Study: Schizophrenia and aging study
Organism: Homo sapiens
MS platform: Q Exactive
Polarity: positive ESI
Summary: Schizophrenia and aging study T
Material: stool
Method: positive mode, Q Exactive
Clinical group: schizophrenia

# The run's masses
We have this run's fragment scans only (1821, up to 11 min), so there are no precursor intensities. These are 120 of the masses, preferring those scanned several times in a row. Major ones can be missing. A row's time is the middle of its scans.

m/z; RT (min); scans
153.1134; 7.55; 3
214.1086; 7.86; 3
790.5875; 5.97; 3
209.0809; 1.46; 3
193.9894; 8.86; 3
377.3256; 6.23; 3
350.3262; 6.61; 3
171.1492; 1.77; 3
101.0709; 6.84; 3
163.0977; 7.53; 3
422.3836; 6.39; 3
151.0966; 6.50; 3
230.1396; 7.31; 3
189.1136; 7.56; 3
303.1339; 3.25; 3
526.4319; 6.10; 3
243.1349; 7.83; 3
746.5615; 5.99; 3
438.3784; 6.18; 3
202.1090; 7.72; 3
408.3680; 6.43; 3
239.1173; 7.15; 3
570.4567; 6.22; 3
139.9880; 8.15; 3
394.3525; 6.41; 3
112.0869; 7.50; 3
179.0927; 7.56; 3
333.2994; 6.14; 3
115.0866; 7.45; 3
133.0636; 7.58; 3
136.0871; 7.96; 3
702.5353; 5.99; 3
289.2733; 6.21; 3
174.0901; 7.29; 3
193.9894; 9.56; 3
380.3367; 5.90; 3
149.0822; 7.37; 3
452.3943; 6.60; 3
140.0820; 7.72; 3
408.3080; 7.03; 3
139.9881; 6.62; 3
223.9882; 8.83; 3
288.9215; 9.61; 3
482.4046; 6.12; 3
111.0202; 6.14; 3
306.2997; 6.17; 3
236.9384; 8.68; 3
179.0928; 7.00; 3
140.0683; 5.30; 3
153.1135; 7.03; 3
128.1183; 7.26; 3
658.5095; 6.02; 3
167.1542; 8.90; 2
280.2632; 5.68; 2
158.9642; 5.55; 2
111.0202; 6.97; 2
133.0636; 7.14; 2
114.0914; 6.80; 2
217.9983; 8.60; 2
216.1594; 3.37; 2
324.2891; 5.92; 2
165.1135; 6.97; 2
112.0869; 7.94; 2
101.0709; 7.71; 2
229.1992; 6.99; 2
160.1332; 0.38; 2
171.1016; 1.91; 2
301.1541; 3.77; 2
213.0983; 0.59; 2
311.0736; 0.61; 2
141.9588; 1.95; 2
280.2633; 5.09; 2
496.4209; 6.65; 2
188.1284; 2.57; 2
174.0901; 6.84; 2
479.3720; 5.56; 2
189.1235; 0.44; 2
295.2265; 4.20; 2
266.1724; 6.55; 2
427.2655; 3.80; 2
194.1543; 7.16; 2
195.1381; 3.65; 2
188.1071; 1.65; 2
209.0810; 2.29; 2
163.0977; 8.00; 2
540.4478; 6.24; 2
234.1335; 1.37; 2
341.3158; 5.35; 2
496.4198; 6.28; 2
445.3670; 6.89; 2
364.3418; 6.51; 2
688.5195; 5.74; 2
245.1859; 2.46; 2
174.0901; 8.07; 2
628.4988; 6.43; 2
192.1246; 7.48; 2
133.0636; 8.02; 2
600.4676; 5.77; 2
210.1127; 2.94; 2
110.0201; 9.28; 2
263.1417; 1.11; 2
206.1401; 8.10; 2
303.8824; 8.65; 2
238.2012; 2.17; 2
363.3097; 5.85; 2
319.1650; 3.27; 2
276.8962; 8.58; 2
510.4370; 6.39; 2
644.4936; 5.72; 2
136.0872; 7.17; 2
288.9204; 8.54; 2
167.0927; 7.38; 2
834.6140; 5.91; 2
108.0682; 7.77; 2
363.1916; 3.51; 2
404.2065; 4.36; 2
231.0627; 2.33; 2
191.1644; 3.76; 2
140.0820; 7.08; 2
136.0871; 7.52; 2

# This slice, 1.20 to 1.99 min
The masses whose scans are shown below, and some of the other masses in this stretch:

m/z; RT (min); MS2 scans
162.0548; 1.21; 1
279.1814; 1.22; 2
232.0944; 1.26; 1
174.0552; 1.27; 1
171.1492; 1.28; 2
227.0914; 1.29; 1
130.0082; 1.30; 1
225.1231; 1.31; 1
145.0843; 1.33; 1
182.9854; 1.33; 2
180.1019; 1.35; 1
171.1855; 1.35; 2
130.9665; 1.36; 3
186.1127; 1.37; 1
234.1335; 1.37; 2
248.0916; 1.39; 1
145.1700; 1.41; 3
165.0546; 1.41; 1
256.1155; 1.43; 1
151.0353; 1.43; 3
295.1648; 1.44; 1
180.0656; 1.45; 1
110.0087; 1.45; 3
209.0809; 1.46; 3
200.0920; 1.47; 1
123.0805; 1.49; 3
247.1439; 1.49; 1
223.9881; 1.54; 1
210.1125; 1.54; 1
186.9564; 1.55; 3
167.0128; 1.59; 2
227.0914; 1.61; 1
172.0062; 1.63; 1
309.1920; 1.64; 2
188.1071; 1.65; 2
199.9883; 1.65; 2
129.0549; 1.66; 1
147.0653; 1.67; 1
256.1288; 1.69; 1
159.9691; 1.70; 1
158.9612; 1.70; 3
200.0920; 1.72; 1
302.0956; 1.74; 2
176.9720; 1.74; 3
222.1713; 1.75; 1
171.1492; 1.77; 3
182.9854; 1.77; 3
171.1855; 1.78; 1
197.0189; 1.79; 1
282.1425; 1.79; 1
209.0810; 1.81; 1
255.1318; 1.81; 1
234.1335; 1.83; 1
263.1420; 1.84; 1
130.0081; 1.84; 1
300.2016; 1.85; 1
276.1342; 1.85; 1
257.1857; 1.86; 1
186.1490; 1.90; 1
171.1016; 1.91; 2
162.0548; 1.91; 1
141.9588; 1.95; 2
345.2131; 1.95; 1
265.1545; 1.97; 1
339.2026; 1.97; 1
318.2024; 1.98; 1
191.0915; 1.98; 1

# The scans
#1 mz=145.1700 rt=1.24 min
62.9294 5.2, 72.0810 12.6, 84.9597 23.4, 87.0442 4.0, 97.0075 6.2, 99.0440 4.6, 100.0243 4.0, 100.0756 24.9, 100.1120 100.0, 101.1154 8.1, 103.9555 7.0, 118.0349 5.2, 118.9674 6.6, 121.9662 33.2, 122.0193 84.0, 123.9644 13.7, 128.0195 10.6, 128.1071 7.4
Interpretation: Ion C8H21N2+, likely [M+H]+ of C8H20N2; structure open. Much of the strong signal is not assigned to this ion.

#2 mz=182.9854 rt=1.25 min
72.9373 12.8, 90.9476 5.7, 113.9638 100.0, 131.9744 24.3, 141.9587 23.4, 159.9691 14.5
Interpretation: Likely inorganic or metal-containing ion.

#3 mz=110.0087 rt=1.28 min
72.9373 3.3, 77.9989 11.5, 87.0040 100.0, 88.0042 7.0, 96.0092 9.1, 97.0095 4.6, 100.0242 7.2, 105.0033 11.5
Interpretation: Likely magnesium adduct ion: MgC3H4NO2+.

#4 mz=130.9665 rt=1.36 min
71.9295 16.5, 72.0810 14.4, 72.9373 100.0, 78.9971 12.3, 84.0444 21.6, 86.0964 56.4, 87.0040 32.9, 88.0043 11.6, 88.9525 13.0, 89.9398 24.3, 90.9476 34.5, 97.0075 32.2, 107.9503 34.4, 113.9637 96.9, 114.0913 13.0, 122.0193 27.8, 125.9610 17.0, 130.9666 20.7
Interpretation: Likely iron adduct ion: FeC2H5NO2+.

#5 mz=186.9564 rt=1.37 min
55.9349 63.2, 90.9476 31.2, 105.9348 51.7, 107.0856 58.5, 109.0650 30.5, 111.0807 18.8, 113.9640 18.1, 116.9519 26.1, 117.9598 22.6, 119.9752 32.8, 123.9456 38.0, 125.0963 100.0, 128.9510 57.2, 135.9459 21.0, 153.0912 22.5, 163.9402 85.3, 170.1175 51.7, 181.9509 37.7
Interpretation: Likely inorganic or metal-containing ion.

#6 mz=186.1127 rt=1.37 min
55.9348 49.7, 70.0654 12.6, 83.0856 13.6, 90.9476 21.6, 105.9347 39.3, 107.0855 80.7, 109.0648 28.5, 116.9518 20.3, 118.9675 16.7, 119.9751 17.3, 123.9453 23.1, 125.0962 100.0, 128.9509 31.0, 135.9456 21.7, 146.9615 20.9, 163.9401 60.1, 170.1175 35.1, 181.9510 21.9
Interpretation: Best ion formula, uncertain: C9H16NO3+. The call may need more than this one scan. Much of the strong signal is not assigned to this ion.

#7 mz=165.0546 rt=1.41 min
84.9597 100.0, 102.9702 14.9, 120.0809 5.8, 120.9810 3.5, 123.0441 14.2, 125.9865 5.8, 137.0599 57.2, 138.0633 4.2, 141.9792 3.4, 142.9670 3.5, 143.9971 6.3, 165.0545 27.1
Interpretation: The ion is C9H9O3+. This ion alone may not settle the call. Much of the strong signal is not assigned to this ion.

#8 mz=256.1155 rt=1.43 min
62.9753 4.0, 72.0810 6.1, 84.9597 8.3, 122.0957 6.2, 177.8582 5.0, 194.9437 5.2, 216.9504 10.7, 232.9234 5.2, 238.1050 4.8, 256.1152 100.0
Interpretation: The ion is C10H19NNaO5+. A better scan would help confirm this.

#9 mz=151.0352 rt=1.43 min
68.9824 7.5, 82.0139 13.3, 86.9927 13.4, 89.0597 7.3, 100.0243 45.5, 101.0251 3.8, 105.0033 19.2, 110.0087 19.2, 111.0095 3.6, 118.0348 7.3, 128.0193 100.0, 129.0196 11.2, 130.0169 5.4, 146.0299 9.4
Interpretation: Likely magnesium adduct ion: MgC5H7N2O2+.

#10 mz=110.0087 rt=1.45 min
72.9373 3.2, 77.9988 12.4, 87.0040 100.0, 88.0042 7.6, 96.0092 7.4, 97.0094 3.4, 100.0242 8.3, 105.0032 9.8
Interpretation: Likely magnesium adduct ion: MgC3H4NO2+.

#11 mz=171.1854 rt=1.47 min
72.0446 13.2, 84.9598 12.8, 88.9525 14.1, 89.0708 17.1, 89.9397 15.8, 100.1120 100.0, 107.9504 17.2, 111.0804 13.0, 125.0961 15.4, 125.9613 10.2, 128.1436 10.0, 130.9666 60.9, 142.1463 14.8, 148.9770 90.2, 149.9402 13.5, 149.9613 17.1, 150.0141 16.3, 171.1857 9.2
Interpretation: The ion is C10H23N2+. A better scan would help confirm this. Much of the strong signal is not assigned to this ion.

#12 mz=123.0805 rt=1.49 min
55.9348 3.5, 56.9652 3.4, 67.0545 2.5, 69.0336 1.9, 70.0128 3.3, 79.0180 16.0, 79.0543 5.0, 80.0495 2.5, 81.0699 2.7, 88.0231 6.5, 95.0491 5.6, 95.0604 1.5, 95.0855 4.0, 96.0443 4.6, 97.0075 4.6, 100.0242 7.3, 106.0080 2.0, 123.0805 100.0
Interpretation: Ion C8H11O+, likely [M+H]+ of C8H10O; structure open.
Peaks: 67.0545 = C5H7+ loss of C3H4O; 69.0336 = C4H5O+ loss of C4H6; 79.0180 = C5H3O+ loss of C3H8; 79.0543 = C6H7+ loss of C2H4O; 81.0699 = C6H9+ loss of C2H2O; 95.0491 = C6H7O+ loss of C2H4; 95.0855 = C7H11+ loss of CO; 123.0805 = precursor

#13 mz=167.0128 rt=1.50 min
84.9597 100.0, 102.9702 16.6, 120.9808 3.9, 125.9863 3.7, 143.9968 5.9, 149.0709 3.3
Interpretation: Likely inorganic or metal-containing ion.

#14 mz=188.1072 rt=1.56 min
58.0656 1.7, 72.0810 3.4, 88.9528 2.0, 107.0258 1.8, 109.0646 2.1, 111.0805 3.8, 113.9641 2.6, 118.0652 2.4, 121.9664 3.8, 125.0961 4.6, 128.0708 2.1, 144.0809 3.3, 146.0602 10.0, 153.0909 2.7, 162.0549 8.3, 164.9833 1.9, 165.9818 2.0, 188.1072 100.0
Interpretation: Best ion formula, uncertain: C12H14NO+. The call may need more than this one scan.

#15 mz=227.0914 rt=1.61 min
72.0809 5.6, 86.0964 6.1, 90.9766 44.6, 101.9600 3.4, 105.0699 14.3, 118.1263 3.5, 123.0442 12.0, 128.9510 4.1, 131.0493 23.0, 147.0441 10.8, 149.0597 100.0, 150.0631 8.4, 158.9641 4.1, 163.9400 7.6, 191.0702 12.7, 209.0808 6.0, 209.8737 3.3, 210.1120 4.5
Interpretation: The ion is C11H15O5+. This ion alone may not settle the call.
Peaks: 105.0699 = C8H9+; 123.0442 = C7H7O2+; 131.0493 = C9H7O+; 147.0441 = C9H7O2+; 149.0597 = C9H9O2+ loss of C2H6O3; 191.0702 = C11H11O3+ loss of 2 H2O; 209.0808 = C11H13O4+ loss of H2O

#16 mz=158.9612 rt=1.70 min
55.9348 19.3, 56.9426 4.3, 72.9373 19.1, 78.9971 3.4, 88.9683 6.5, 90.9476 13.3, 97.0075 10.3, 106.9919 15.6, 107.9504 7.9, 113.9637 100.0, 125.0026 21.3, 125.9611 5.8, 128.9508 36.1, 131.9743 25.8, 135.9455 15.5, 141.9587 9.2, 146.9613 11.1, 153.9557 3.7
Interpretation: Likely inorganic or metal-containing ion.

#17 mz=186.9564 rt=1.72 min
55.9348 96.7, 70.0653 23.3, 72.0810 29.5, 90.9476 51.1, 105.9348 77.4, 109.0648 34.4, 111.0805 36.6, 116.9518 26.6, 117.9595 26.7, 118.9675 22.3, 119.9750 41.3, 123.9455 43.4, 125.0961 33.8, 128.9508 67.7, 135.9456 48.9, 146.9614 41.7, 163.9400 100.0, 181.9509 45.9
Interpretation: Likely inorganic or metal-containing ion.

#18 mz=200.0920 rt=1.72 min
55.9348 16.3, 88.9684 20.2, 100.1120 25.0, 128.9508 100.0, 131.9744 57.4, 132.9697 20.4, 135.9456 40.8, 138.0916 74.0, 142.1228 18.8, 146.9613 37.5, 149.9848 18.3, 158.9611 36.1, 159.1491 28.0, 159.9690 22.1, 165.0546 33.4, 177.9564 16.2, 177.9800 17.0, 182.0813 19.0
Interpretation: Best ion formula, uncertain: C9H14NO4+. The call may need more than this one scan. Much of the strong signal is not assigned to this ion.

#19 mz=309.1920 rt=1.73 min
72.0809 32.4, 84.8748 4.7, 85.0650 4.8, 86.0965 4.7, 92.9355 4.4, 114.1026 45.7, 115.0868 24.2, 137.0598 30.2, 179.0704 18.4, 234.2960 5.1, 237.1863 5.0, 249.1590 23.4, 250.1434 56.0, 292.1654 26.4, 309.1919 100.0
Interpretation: Ion C15H25N4O3+, likely [M+H]+ of C15H24N4O3; structure open.
Possible structures for C15H24N4O3 [M+H]+ (probability): COc1cc(CCC(=O)NCCCCNC(=N)N)ccc1O (in silico): 0.13; COc1ccc(CCC(=O)NCCCCNC(=N)N)cc1O (in silico): 0.07; something else: 0.80
Peaks: 72.0809 = C4H10N+; 85.0650 = C5H9O+; 86.0965 = C5H12N+; 114.1026 = C5H12N3+; 115.0868 = C5H11N2O+; 137.0598 = C8H9O2+; 179.0704 = C10H11O3+; 249.1590 = C14H21N2O2+ loss of CH4N2O; 250.1434 = C14H20NO3+ loss of CH5N3; 292.1654 = C15H22N3O3+ loss of NH3; 309.1919 = precursor

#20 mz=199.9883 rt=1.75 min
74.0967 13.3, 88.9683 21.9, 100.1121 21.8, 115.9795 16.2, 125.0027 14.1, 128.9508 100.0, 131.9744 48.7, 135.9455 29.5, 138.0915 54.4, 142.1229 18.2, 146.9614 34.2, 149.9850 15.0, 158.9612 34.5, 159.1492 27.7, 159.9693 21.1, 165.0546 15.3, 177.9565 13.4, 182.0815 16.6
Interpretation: Likely inorganic or metal-containing ion.

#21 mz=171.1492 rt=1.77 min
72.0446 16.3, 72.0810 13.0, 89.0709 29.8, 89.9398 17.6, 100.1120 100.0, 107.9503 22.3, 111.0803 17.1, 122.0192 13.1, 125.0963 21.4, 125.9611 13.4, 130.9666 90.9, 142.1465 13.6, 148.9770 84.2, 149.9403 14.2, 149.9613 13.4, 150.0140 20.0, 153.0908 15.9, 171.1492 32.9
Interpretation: Ion C9H19N2O+, likely [M+H]+ of C9H18N2O; structure open. Much of the strong signal is not assigned to this ion.

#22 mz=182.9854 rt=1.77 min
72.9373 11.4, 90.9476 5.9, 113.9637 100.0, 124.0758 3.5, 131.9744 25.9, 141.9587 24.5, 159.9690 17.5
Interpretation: Likely inorganic or metal-containing ion.

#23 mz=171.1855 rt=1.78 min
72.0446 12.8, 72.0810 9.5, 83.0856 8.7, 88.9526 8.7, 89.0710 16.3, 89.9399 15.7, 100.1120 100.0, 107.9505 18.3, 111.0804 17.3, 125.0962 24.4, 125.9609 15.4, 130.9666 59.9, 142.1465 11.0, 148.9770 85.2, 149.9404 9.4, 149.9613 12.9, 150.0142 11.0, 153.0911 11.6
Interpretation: Ion C10H23N2+, likely [M+H]+ of C10H22N2; structure open. Much of the strong signal is not assigned to this ion.

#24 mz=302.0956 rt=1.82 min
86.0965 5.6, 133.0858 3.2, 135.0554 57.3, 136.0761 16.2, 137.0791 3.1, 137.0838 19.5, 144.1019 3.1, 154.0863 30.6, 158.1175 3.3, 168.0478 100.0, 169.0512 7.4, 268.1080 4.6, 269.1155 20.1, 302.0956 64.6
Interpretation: Tentatively Cc1c[nH]c(CSc2nc3ccc(O)cc3[nH]2)c(C)c1=O (C15H15N3O2S, [M+H]+).
Possible structures for C15H15N3O2S [M+H]+ (probability): Cc1c[nH]c(CSc2nc3ccc(O)cc3[nH]2)c(C)c1=O: 0.56; COc1ccnc(CSc2nc3c(O)cccc3[nH]2)c1C (in silico): 0.04; something else: 0.40
Peaks: 135.0554 = C7H7N2O+; 136.0761 = C8H10NO+; 137.0838 = C8H11NO+•; 154.0863 = C8H12NO2+; 168.0478 = C8H10NOS+; 268.1080 = C15H14N3O2+ loss of H2S; 269.1155 = C15H15N3O2+•; 302.0956 = precursor

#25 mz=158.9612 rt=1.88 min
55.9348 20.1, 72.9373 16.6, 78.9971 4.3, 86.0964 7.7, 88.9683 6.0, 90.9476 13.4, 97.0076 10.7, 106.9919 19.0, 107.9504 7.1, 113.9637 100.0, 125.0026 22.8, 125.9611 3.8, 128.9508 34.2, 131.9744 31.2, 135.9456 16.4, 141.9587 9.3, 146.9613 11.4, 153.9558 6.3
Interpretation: Likely inorganic or metal-containing ion.

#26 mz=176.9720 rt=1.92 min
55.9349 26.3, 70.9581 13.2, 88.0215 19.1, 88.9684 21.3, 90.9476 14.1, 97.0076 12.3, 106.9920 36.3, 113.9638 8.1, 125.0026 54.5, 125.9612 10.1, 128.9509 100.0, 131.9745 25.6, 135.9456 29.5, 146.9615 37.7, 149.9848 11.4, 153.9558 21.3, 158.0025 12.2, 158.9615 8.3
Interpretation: Likely inorganic or metal-containing ion.

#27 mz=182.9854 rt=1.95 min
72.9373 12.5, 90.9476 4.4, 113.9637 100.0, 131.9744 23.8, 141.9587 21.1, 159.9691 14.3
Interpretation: Likely inorganic or metal-containing ion.

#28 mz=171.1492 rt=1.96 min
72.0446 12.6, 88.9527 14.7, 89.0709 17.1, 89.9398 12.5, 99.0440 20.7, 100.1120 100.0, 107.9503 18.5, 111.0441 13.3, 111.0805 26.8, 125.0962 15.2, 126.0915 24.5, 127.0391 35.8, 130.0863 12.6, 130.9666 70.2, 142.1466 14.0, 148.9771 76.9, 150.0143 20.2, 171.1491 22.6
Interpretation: Ion C9H19N2O+, likely [M+H]+ of C9H18N2O; structure open. Much of the strong signal is not assigned to this ion.

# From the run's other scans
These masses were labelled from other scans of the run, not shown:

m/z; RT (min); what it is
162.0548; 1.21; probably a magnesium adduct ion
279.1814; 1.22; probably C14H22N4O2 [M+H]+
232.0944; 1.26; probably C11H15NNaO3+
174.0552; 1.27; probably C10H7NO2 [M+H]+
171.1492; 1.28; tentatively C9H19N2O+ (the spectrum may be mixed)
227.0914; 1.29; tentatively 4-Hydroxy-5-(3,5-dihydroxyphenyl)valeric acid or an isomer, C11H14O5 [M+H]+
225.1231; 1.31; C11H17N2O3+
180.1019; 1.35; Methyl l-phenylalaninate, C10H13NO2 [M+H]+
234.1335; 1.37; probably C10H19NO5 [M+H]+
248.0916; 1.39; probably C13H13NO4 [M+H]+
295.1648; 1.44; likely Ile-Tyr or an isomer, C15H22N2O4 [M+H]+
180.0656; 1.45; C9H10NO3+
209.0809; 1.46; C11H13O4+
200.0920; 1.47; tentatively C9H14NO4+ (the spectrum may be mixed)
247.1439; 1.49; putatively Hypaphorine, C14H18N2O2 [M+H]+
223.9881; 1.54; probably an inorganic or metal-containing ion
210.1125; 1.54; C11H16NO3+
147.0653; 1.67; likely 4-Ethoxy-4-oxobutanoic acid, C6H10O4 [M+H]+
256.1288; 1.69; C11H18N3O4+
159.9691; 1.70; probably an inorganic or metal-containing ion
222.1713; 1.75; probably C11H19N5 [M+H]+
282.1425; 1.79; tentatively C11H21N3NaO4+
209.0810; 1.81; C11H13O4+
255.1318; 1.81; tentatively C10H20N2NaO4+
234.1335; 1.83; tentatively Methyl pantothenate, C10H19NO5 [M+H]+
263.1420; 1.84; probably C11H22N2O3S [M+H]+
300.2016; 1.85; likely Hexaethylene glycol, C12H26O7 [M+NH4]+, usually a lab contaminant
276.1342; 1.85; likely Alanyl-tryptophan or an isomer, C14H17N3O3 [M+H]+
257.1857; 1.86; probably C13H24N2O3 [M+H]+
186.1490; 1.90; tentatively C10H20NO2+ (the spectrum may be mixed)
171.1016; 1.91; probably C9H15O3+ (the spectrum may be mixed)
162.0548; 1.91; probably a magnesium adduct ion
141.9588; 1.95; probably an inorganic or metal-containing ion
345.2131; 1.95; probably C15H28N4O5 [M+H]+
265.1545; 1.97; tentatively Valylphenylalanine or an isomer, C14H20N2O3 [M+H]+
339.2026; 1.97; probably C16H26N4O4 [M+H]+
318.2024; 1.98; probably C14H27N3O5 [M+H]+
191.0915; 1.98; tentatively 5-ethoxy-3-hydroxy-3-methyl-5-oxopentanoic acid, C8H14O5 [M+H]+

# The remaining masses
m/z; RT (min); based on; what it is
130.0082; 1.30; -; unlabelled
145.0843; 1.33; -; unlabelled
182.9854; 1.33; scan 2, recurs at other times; probably an inorganic or metal-containing ion (perhaps background, or a peak's tail)
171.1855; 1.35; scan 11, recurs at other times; probably C10H23N2+ (the spectrum may be mixed) (perhaps background, or a peak's tail)
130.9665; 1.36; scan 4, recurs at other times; probably an iron adduct ion (perhaps background, or a peak's tail)
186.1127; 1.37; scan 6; tentatively C9H16NO3+ (the spectrum may be mixed)
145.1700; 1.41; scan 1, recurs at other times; probably C8H20N2 [M+H]+ (the spectrum may be mixed) (perhaps background, or a peak's tail)
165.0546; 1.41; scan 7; probably C9H9O3+ (the spectrum may be mixed)
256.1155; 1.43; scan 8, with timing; probably [M+Na]+ of the molecule that gives 234.1335 (C10H19NO5)
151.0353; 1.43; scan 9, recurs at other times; probably a magnesium adduct ion (perhaps background, or a peak's tail)
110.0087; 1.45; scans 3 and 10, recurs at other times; probably a magnesium adduct ion (perhaps background, or a peak's tail)
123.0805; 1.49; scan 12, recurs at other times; probably C8H10O [M+H]+ (perhaps background, or a peak's tail)
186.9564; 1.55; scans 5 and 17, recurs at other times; probably an inorganic or metal-containing ion (perhaps background, or a peak's tail)
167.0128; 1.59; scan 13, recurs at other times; probably an inorganic or metal-containing ion (perhaps background, or a peak's tail)
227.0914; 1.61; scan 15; probably C11H15O5+
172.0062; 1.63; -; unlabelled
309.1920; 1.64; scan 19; probably C15H24N4O3 [M+H]+
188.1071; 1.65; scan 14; tentatively C12H14NO+
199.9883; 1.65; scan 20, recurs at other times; probably an inorganic or metal-containing ion (perhaps background, or a peak's tail)
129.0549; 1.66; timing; probably [M+H-H2O]+ of the molecule that gives 147.0653 (likely 4-Ethoxy-4-oxobutanoic acid)
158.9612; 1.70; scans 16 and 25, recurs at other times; probably an inorganic or metal-containing ion (perhaps background, or a peak's tail)
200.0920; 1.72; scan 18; tentatively C9H14NO4+ (the spectrum may be mixed)
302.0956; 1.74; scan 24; tentatively Cc1c[nH]c(CSc2nc3ccc(O)cc3[nH]2)c(C)c1=O, C15H15N3O2S [M+H]+
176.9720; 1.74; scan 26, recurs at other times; probably an inorganic or metal-containing ion (perhaps background, or a peak's tail)
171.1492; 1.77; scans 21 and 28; probably C9H18N2O [M+H]+ (the spectrum may be mixed)
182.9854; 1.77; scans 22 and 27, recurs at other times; probably an inorganic or metal-containing ion (perhaps background, or a peak's tail)
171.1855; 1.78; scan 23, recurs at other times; probably C10H22N2 [M+H]+ (the spectrum may be mixed) (perhaps background, or a peak's tail)
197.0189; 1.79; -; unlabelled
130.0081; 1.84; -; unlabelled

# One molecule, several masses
- At 1.37 min, 2 masses probably come from one molecule, C10H19NO5: 234.1335 [M+H]+ and 256.1155 [M+Na]+.
- At 1.67 min, 2 masses probably come from one molecule, likely 4-Ethoxy-4-oxobutanoic acid (C6H10O4): 147.0653 [M+H]+ and 129.0549 [M+H-H2O]+.